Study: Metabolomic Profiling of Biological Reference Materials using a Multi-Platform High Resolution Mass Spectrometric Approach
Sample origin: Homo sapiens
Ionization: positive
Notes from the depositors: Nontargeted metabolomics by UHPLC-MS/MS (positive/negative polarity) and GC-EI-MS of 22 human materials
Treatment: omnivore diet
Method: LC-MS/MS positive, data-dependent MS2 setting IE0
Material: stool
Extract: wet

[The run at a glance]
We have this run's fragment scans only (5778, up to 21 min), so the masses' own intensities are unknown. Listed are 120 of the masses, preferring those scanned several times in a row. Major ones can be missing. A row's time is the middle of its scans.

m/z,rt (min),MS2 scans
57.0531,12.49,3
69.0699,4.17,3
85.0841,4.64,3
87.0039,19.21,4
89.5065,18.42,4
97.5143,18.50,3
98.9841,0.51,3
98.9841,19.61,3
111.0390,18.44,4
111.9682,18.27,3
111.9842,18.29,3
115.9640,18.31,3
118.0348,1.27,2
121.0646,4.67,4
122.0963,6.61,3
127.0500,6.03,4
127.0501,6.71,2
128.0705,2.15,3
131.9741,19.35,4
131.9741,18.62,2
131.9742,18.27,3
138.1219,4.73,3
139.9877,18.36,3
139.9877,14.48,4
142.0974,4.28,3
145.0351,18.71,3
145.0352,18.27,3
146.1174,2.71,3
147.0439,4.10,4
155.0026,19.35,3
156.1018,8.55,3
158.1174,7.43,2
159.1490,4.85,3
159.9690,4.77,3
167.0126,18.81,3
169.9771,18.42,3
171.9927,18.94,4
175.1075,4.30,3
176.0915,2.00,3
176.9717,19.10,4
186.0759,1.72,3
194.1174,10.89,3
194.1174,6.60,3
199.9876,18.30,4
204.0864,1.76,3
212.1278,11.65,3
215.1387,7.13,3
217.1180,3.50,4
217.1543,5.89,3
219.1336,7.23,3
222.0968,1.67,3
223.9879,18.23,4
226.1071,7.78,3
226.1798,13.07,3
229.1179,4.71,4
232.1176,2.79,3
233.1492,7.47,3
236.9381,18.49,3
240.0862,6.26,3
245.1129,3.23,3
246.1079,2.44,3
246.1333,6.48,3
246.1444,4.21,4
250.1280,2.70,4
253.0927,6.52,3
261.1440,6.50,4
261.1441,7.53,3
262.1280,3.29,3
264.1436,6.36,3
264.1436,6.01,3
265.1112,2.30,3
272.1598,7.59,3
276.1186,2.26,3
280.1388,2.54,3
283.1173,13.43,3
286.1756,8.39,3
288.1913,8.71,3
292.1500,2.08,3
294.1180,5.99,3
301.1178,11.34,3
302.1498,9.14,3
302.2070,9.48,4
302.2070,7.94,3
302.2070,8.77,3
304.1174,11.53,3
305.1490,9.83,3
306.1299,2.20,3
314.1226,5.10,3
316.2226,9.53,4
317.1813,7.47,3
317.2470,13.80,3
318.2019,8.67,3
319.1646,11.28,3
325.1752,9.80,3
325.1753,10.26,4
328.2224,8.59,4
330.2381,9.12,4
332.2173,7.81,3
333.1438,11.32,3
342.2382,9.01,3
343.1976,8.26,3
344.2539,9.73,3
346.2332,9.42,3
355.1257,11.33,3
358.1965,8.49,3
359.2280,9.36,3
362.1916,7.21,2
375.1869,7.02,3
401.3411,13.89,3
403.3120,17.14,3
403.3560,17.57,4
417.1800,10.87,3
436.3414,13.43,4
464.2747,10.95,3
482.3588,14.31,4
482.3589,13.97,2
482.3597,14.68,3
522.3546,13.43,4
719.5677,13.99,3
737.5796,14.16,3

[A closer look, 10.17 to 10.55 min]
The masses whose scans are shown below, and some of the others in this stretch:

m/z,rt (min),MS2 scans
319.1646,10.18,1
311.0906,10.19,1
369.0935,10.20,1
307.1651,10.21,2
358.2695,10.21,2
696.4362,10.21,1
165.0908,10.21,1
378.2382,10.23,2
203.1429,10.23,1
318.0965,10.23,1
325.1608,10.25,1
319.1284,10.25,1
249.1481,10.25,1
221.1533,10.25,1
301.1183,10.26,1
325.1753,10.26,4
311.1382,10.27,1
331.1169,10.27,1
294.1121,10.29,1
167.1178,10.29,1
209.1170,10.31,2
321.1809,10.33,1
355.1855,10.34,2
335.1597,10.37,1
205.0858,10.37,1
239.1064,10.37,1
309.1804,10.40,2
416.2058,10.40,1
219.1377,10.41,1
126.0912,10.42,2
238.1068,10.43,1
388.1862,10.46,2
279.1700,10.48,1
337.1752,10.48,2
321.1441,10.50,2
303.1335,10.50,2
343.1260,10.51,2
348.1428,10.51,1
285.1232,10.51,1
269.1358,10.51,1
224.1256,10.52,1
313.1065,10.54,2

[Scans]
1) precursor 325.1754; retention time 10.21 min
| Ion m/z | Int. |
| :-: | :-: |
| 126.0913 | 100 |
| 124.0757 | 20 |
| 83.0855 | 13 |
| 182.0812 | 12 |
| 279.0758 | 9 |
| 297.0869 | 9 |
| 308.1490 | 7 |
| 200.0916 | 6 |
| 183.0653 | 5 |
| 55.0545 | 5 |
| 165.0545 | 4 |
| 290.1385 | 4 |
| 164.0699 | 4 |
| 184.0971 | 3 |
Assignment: Ion formula probably C16H25N2O5+.
Assigned peaks:
55.0545: C4H7+
83.0855: C6H11+
124.0757: C7H10NO+
126.0913: C7H12NO+
165.0545: C9H9O3+
182.0812: C9H12NO3+
183.0653: C9H11O4+
200.0916: C9H14NO4+
290.1385: C16H20NO4+ (H2O + NH3 lost)
308.1490: C16H22NO5+ (NH3 lost)

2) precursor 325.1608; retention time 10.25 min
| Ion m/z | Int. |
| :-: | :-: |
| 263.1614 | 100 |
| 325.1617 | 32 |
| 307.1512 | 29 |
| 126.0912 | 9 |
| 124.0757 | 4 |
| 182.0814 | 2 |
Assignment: Likely formula C15H26O6 ([M+Na]+, ion C15H26NaO6+).
Assigned peaks:
263.1614: C14H24NaO3+ (CH2O3 lost)
307.1512: C15H24NaO5+ (H2O lost)
325.1617: precursor

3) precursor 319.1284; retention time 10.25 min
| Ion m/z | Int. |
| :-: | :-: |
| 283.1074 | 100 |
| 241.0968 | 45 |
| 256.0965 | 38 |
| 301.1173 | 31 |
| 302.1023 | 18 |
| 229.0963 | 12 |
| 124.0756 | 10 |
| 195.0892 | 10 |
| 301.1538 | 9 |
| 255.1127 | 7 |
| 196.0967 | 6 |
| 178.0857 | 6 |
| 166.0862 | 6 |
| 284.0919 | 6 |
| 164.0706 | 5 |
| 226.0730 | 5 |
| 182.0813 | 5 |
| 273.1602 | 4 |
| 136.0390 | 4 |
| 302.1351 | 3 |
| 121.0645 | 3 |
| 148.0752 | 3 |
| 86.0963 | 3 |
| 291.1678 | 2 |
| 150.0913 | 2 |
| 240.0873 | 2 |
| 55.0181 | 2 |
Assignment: Likely formula C16H18N2O5 ([M+H]+, ion C16H19N2O5+).
Possible structures for C16H18N2O5 [M+H]+ (probability):
C=CC1=C(C)C(=O)NC1(O)C=C1NC(=O)C(CCC(=O)O)=C1C: 0.19
C=CC1=C(C)C(O)(C=C2NC(=O)C(CCC(=O)O)=C2C)NC1=O: 0.11
C=CC1=C(C)C(=O)NC1=CC1(O)NC(=O)C(CCC(=O)O)=C1C: 0.06
not listed: 0.64
Assigned peaks:
124.0756: C7H10NO+
164.0706: C9H10NO2+
166.0862: C9H12NO2+
178.0857: C10H12NO2+
182.0813: C9H12NO3+
196.0967: C10H14NO3+
229.0963: C13H13N2O2+ (C3H6O3 lost)
241.0968: C14H13N2O2+ (C2H6O3 lost)
255.1127: C15H15N2O2+ (CH2O2 + H2O lost)
256.0965: C15H14NO3+ (CH5NO2 lost)
283.1074: C16H15N2O3+ (2 H2O lost)
284.0919: C16H14NO4+ (H2O + NH3 lost)
301.1173: C16H17N2O4+ (H2O lost)
302.1023: C16H16NO5+ (NH3 lost)

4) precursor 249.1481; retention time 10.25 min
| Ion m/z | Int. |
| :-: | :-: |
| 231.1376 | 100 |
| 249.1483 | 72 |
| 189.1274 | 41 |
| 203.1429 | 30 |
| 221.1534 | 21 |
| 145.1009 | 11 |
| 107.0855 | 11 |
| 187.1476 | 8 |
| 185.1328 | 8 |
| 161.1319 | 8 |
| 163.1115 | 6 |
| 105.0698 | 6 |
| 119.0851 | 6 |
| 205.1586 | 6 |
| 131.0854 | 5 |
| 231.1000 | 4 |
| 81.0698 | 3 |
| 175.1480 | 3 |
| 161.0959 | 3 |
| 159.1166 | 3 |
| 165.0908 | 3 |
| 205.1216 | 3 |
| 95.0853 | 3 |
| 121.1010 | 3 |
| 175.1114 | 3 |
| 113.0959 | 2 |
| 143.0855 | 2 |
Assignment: Ion formula C15H21O3+; adduct and structure open. Likely class: Prenol lipids.
Assigned peaks:
105.0698: C8H9+
107.0855: C8H11+
119.0851: C9H11+
131.0854: C10H11+
145.1009: C11H13+
161.1319: C12H17+ (C3H4O3 lost)
163.1115: C11H15O+ (C4H6O2 lost)
185.1328: C14H17+ (CH2O2 + H2O lost)
187.1476: C14H19+ (CH2O3 lost)
189.1274: C13H17O+ (C2H4O2 lost)
203.1429: C14H19O+ (CH2O2 lost)
205.1586: C14H21O+ (CO2 lost)
221.1534: C14H21O2+ (CO lost)
231.1376: C15H19O2+ (H2O lost)
249.1483: precursor

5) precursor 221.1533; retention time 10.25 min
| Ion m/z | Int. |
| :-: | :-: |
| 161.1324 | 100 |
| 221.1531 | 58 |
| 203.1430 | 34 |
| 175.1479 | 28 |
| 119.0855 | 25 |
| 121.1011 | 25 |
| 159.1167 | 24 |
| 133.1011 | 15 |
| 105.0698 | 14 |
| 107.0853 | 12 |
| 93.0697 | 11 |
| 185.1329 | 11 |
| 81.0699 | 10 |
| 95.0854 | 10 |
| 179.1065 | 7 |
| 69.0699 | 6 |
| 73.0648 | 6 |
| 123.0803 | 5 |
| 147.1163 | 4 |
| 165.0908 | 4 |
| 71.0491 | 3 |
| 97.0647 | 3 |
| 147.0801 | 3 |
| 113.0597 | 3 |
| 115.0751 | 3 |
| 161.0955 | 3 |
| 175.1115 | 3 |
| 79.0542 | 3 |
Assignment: Ion formula C14H21O2+; adduct and structure open.
Assigned peaks:
69.0699: C5H9+
73.0648: C4H9O+
81.0699: C6H9+
93.0697: C7H9+
95.0854: C7H11+
105.0698: C8H9+
107.0853: C8H11+
119.0855: C9H11+
121.1011: C9H13+
123.0803: C8H11O+ (C6H10O lost)
133.1011: C10H13+ (C4H8O2 lost)
147.1163: C11H15+ (C3H6O2 lost)
159.1167: C12H15+ (C2H6O2 lost)
161.1324: C12H17+ (C2H4O2 lost)
175.1479: C13H19+ (CH2O2 lost)
179.1065: C11H15O2+ (C3H6 lost)
185.1329: C14H17+ (2 H2O lost)
203.1430: C14H19O+ (H2O lost)
221.1531: precursor

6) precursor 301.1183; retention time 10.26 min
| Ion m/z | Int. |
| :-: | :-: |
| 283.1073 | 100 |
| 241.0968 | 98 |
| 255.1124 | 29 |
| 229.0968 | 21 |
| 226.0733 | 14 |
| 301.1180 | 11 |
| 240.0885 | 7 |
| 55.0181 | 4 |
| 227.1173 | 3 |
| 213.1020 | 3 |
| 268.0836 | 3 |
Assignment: Appears at about the same time as scan 3, and the two masses fit one molecule, C16H18N2O5, as [M+H]+ there and [M+H-H2O]+ here. That would make the ion C16H17N2O4+.
Assigned peaks:
226.0733: C13H10N2O2+•
229.0968: C13H13N2O2+ (C3H4O2 lost)
241.0968: C14H13N2O2+ (C2H4O2 lost)
255.1124: C15H15N2O2+ (CH2O2 lost)
283.1073: C16H15N2O3+ (H2O lost)
301.1180: precursor

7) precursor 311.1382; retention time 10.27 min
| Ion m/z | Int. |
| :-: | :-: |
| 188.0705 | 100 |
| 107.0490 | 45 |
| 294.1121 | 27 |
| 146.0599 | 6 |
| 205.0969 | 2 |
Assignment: Level 2: C18H18N2O3 | [M+H]+ | O=C(O)C(Cc1c[nH]c2ccccc12)NCc1ccccc1O.
Assigned peaks:
107.0490: C7H7O+ (piece *Cc1ccccc1O)
146.0599: C9H8NO+
188.0705: C11H10NO2+ (piece *C(Cc1c[nH]c2ccccc12)C(=O)O)
205.0969: C11H13N2O2+ (piece *NC(Cc1c[nH]c2ccccc12)C(=O)O)
294.1121: C18H16NO3+ (NH3 lost)

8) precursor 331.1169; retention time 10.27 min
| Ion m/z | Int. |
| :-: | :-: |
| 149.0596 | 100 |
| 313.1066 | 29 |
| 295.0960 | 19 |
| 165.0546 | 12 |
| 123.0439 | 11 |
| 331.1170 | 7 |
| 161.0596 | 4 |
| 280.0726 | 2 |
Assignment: Likely formula C18H18O6 ([M+H]+, ion C18H19O6+). Likely class: Furanoid lignans.
Possible structures for C18H18O6 [M+H]+ (probability):
3,4-bis[(3,4-dihydroxyphenyl)methyl]oxolan-2-one, O=C1OCC(Cc2ccc(O)c(O)c2)C1Cc1ccc(O)c(O)c1: 0.13
O=C1OCC(Cc2cc(O)cc(O)c2)C1Cc1cc(O)cc(O)c1 (in silico): 0.06
not listed: 0.81
Assigned peaks:
123.0439: C7H7O2+
149.0596: C9H9O2+
165.0546: C9H9O3+
295.0960: C18H15O4+ (2 H2O lost)
313.1066: C18H17O5+ (H2O lost)
331.1170: precursor

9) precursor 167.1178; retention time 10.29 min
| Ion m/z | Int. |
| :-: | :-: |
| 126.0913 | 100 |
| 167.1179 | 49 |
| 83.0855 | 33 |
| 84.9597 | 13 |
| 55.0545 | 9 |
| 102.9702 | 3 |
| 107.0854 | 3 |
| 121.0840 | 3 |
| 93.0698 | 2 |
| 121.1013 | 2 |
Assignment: Ion formula C9H15N2O+; adduct and structure open.
Assigned peaks:
55.0545: C4H7+
83.0855: C6H11+ (C3H4N2O lost)
126.0913: C7H12NO+ (C2H3N lost)
167.1179: precursor

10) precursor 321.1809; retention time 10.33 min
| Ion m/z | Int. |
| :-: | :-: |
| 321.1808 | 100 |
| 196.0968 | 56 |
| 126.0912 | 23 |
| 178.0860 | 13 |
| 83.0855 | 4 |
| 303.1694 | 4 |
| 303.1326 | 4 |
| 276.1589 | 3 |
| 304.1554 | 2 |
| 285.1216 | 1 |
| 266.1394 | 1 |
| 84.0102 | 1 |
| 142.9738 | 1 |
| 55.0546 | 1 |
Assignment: Ion formula probably C17H25N2O4+.
Assigned peaks:
83.0855: C6H11+
126.0912: C7H12NO+
178.0860: C10H12NO2+
196.0968: C10H14NO3+
276.1589: C16H22NO3+ (CH3NO lost)
303.1694: C17H23N2O3+ (H2O lost)
321.1808: precursor

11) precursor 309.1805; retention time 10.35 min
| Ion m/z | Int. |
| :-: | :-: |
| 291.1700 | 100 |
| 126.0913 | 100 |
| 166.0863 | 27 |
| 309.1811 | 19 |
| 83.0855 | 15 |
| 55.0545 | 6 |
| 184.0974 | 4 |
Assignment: Level 4: C16H24N2O4 | [M+H]+.
Assigned peaks:
55.0545: C4H7+
83.0855: C6H11+
126.0913: C7H12NO+
166.0863: C9H12NO2+
184.0974: C9H14NO3+
291.1700: C16H23N2O3+ (H2O lost)
309.1811: precursor

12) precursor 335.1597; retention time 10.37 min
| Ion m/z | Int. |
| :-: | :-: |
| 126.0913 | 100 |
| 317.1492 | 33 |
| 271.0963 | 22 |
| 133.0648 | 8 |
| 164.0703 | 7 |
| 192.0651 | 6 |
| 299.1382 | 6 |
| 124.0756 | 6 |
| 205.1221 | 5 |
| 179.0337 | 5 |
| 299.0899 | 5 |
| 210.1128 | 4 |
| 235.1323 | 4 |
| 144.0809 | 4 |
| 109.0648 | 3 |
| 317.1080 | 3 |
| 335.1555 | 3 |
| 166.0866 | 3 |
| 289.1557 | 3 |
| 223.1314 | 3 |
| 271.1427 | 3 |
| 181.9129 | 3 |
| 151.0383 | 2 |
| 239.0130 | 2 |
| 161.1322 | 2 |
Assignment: Likely formula C17H22N2O5 ([M+H]+, ion C17H23N2O5+).
Assigned peaks:
124.0756: C7H10NO+
126.0913: C7H12NO+
133.0648: C9H9O+
164.0703: C9H10NO2+
179.0337: C9H7O4+
192.0651: C10H10NO3+
205.1221: C13H17O2+
210.1128: C11H16NO3+
271.0963: C16H15O4+
299.1382: C17H19N2O3+ (2 H2O lost)
317.1492: C17H21N2O4+ (H2O lost)

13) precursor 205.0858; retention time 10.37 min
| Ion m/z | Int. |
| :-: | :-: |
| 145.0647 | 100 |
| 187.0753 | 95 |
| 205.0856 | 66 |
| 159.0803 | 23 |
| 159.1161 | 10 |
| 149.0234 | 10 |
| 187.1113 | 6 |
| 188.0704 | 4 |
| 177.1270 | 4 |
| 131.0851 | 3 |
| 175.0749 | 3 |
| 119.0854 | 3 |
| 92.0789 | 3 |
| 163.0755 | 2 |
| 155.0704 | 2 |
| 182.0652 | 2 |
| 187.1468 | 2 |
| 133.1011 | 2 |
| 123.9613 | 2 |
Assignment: Ion formula C12H13O3+; adduct and structure open.
Assigned peaks:
145.0647: C10H9O+ (C2H4O2 lost)
149.0234: C8H5O3+ (C4H8 lost)
159.0803: C11H11O+ (CH2O2 lost)
187.0753: C12H11O2+ (H2O lost)
205.0856: precursor

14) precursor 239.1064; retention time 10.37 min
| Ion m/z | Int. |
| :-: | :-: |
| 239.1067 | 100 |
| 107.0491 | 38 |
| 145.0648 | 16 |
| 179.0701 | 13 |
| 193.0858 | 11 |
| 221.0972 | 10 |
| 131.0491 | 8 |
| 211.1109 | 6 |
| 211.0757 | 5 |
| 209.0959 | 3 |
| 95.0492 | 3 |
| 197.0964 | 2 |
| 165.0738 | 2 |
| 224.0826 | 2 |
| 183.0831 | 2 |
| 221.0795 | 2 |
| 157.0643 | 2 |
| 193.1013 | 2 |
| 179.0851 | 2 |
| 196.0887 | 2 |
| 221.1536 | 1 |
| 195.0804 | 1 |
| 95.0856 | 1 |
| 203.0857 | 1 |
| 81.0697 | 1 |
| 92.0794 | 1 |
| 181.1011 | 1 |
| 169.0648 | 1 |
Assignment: Ion formula C16H15O2+; adduct and structure open.
Assigned peaks:
95.0492: C6H7O+
107.0491: C7H7O+
131.0491: C9H7O+
145.0648: C10H9O+ (C6H6O lost)
157.0643: C11H9O+ (C5H6O lost)
179.0851: C14H11+ (C2H4O2 lost)
193.1013: C15H13+ (CH2O2 lost)
197.0964: C14H13O+ (C2H2O lost)
209.0959: C15H13O+ (CH2O lost)
211.0757: C14H11O2+ (C2H4 lost)
211.1109: C15H15O+ (CO lost)
239.1067: precursor

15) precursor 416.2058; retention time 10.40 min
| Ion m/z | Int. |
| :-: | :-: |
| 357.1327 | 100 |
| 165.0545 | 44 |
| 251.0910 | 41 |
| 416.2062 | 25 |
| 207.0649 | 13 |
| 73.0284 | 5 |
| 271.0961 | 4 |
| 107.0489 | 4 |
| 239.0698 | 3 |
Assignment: Ion formula probably C23H30NO6+.
Assigned peaks:
73.0284: C3H5O2+
107.0489: C7H7O+
165.0545: C9H9O3+
207.0649: C11H11O4+
251.0910: C13H15O5+
271.0961: C16H15O4+
357.1327: C20H21O6+ (C3H9N lost)
416.2062: precursor

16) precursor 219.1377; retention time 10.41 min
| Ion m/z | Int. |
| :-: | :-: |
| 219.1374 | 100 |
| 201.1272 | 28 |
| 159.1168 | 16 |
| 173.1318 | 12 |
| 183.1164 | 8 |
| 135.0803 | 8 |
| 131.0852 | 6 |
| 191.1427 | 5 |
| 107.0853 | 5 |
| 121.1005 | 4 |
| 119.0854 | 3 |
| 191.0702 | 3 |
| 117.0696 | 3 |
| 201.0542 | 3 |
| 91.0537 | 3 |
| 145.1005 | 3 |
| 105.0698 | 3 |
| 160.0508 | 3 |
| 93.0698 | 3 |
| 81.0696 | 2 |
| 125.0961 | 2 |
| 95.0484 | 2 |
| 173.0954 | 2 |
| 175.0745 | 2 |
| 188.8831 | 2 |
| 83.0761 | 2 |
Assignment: Ion formula C14H19O2+; adduct and structure open.
Assigned peaks:
81.0696: C6H9+
91.0537: C7H7+
93.0698: C7H9+
95.0484: C6H7O+
105.0698: C8H9+
107.0853: C8H11+
117.0696: C9H9+
119.0854: C9H11+
121.1005: C9H13+ (C5H6O2 lost)
125.0961: C8H13O+ (C6H6O lost)
131.0852: C10H11+ (C4H8O2 lost)
135.0803: C9H11O+ (C5H8O lost)
145.1005: C11H13+ (C3H6O2 lost)
159.1168: C12H15+ (C2H4O2 lost)
173.0954: C12H13O+ (C2H6O lost)
173.1318: C13H17+ (CH2O2 lost)
175.0745: C11H11O2+ (C3H8 lost)
183.1164: C14H15+ (2 H2O lost)
191.1427: C13H19O+ (CO lost)
201.1272: C14H17O+ (H2O lost)
219.1374: precursor

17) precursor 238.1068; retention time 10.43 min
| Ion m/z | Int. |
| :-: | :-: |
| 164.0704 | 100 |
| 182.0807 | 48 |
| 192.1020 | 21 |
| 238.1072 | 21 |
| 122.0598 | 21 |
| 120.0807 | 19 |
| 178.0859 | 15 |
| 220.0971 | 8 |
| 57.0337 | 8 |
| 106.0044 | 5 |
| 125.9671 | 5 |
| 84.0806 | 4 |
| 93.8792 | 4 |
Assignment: Likely formula C12H15NO4 ([M+H]+, ion C12H16NO4+).
Possible structures for C12H15NO4 [M+H]+ (probability):
CCC(=O)Nc1cc(CCC(=O)O)ccc1O (in silico): 0.11
not listed: 0.89
Assigned peaks:
57.0337: C3H5O+
84.0806: C5H10N+
120.0807: C8H10N+
122.0598: C7H8NO+
164.0704: C9H10NO2+ (C3H6O2 lost)
178.0859: C10H12NO2+ (C2H4O2 lost)
182.0807: C9H12NO3+ (C3H4O lost)
192.1020: C11H14NO2+ (CH2O2 lost)
220.0971: C12H14NO3+ (H2O lost)
238.1072: precursor

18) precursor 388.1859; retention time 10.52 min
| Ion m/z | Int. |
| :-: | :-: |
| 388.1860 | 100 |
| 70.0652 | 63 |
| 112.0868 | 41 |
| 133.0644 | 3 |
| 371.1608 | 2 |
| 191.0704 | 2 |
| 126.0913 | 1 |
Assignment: Best formula C20H25N3O5 as [M+H]+; not identified further.
Assigned peaks:
70.0652: C4H8N+
112.0868: C5H10N3+
133.0644: C9H9O+
388.1860: precursor

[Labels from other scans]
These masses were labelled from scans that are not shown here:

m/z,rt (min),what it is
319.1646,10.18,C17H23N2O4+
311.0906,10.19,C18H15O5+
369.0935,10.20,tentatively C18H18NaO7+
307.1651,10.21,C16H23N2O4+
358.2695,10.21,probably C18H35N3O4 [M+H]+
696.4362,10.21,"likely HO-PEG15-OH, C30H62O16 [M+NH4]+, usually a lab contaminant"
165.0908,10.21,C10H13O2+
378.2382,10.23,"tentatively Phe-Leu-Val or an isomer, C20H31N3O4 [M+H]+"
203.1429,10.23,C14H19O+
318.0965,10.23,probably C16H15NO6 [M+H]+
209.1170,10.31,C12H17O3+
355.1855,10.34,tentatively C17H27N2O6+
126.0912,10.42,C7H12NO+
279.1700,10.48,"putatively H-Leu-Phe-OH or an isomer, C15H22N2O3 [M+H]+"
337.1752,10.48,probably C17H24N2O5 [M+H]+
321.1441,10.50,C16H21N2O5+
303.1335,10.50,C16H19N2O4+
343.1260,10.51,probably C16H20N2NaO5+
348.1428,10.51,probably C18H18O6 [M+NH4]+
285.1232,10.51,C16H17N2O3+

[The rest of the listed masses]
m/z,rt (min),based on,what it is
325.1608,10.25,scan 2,probably C15H26O6 [M+Na]+
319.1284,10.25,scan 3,probably C16H18N2O5 [M+H]+
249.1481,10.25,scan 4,C15H21O3+
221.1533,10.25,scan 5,C14H21O2+
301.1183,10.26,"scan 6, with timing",probably [M+H-H2O]+ of the molecule that gives 319.1284 (C16H18N2O5)
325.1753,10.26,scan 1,tentatively C16H25N2O5+
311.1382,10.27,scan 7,"putatively O=C(O)C(Cc1c[nH]c2ccccc12)NCc1ccccc1O, C18H18N2O3 [M+H]+"
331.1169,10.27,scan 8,probably C18H18O6 [M+H]+
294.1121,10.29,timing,probably [M+H-NH3]+ of the molecule that gives 311.1382 (putatively O=C(O)C(Cc1c[nH]c2ccccc12)NCc1ccccc1O)
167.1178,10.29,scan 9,C9H15N2O+
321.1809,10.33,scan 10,tentatively C17H25N2O4+
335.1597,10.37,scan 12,probably C17H22N2O5 [M+H]+
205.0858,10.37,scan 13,C12H13O3+
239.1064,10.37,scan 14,C16H15O2+
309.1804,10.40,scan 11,probably C16H24N2O4 [M+H]+
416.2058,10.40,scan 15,tentatively C23H30NO6+
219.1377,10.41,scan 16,C14H19O2+
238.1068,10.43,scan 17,probably C12H15NO4 [M+H]+
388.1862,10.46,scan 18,probably C20H25N3O5 [M+H]+
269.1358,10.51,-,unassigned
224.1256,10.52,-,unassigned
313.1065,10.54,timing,probably [M+H-H2O]+ of the molecule that gives 348.1428 (C18H18O6)

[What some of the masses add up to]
- At 10.25 min, 2 masses probably come from one molecule, C16H18N2O5: 319.1284 [M+H]+ and 301.1183 [M+H-H2O]+.
- At 10.27 min, 2 masses probably come from one molecule, putatively O=C(O)C(Cc1c[nH]c2ccccc12)NCc1ccccc1O (C18H18N2O3): 311.1382 [M+H]+ and 294.1121 [M+H-NH3]+.
- At 10.51 min, 2 masses probably come from one molecule, C18H18O6: 348.1428 [M+NH4]+ and 313.1065 [M+H-H2O]+.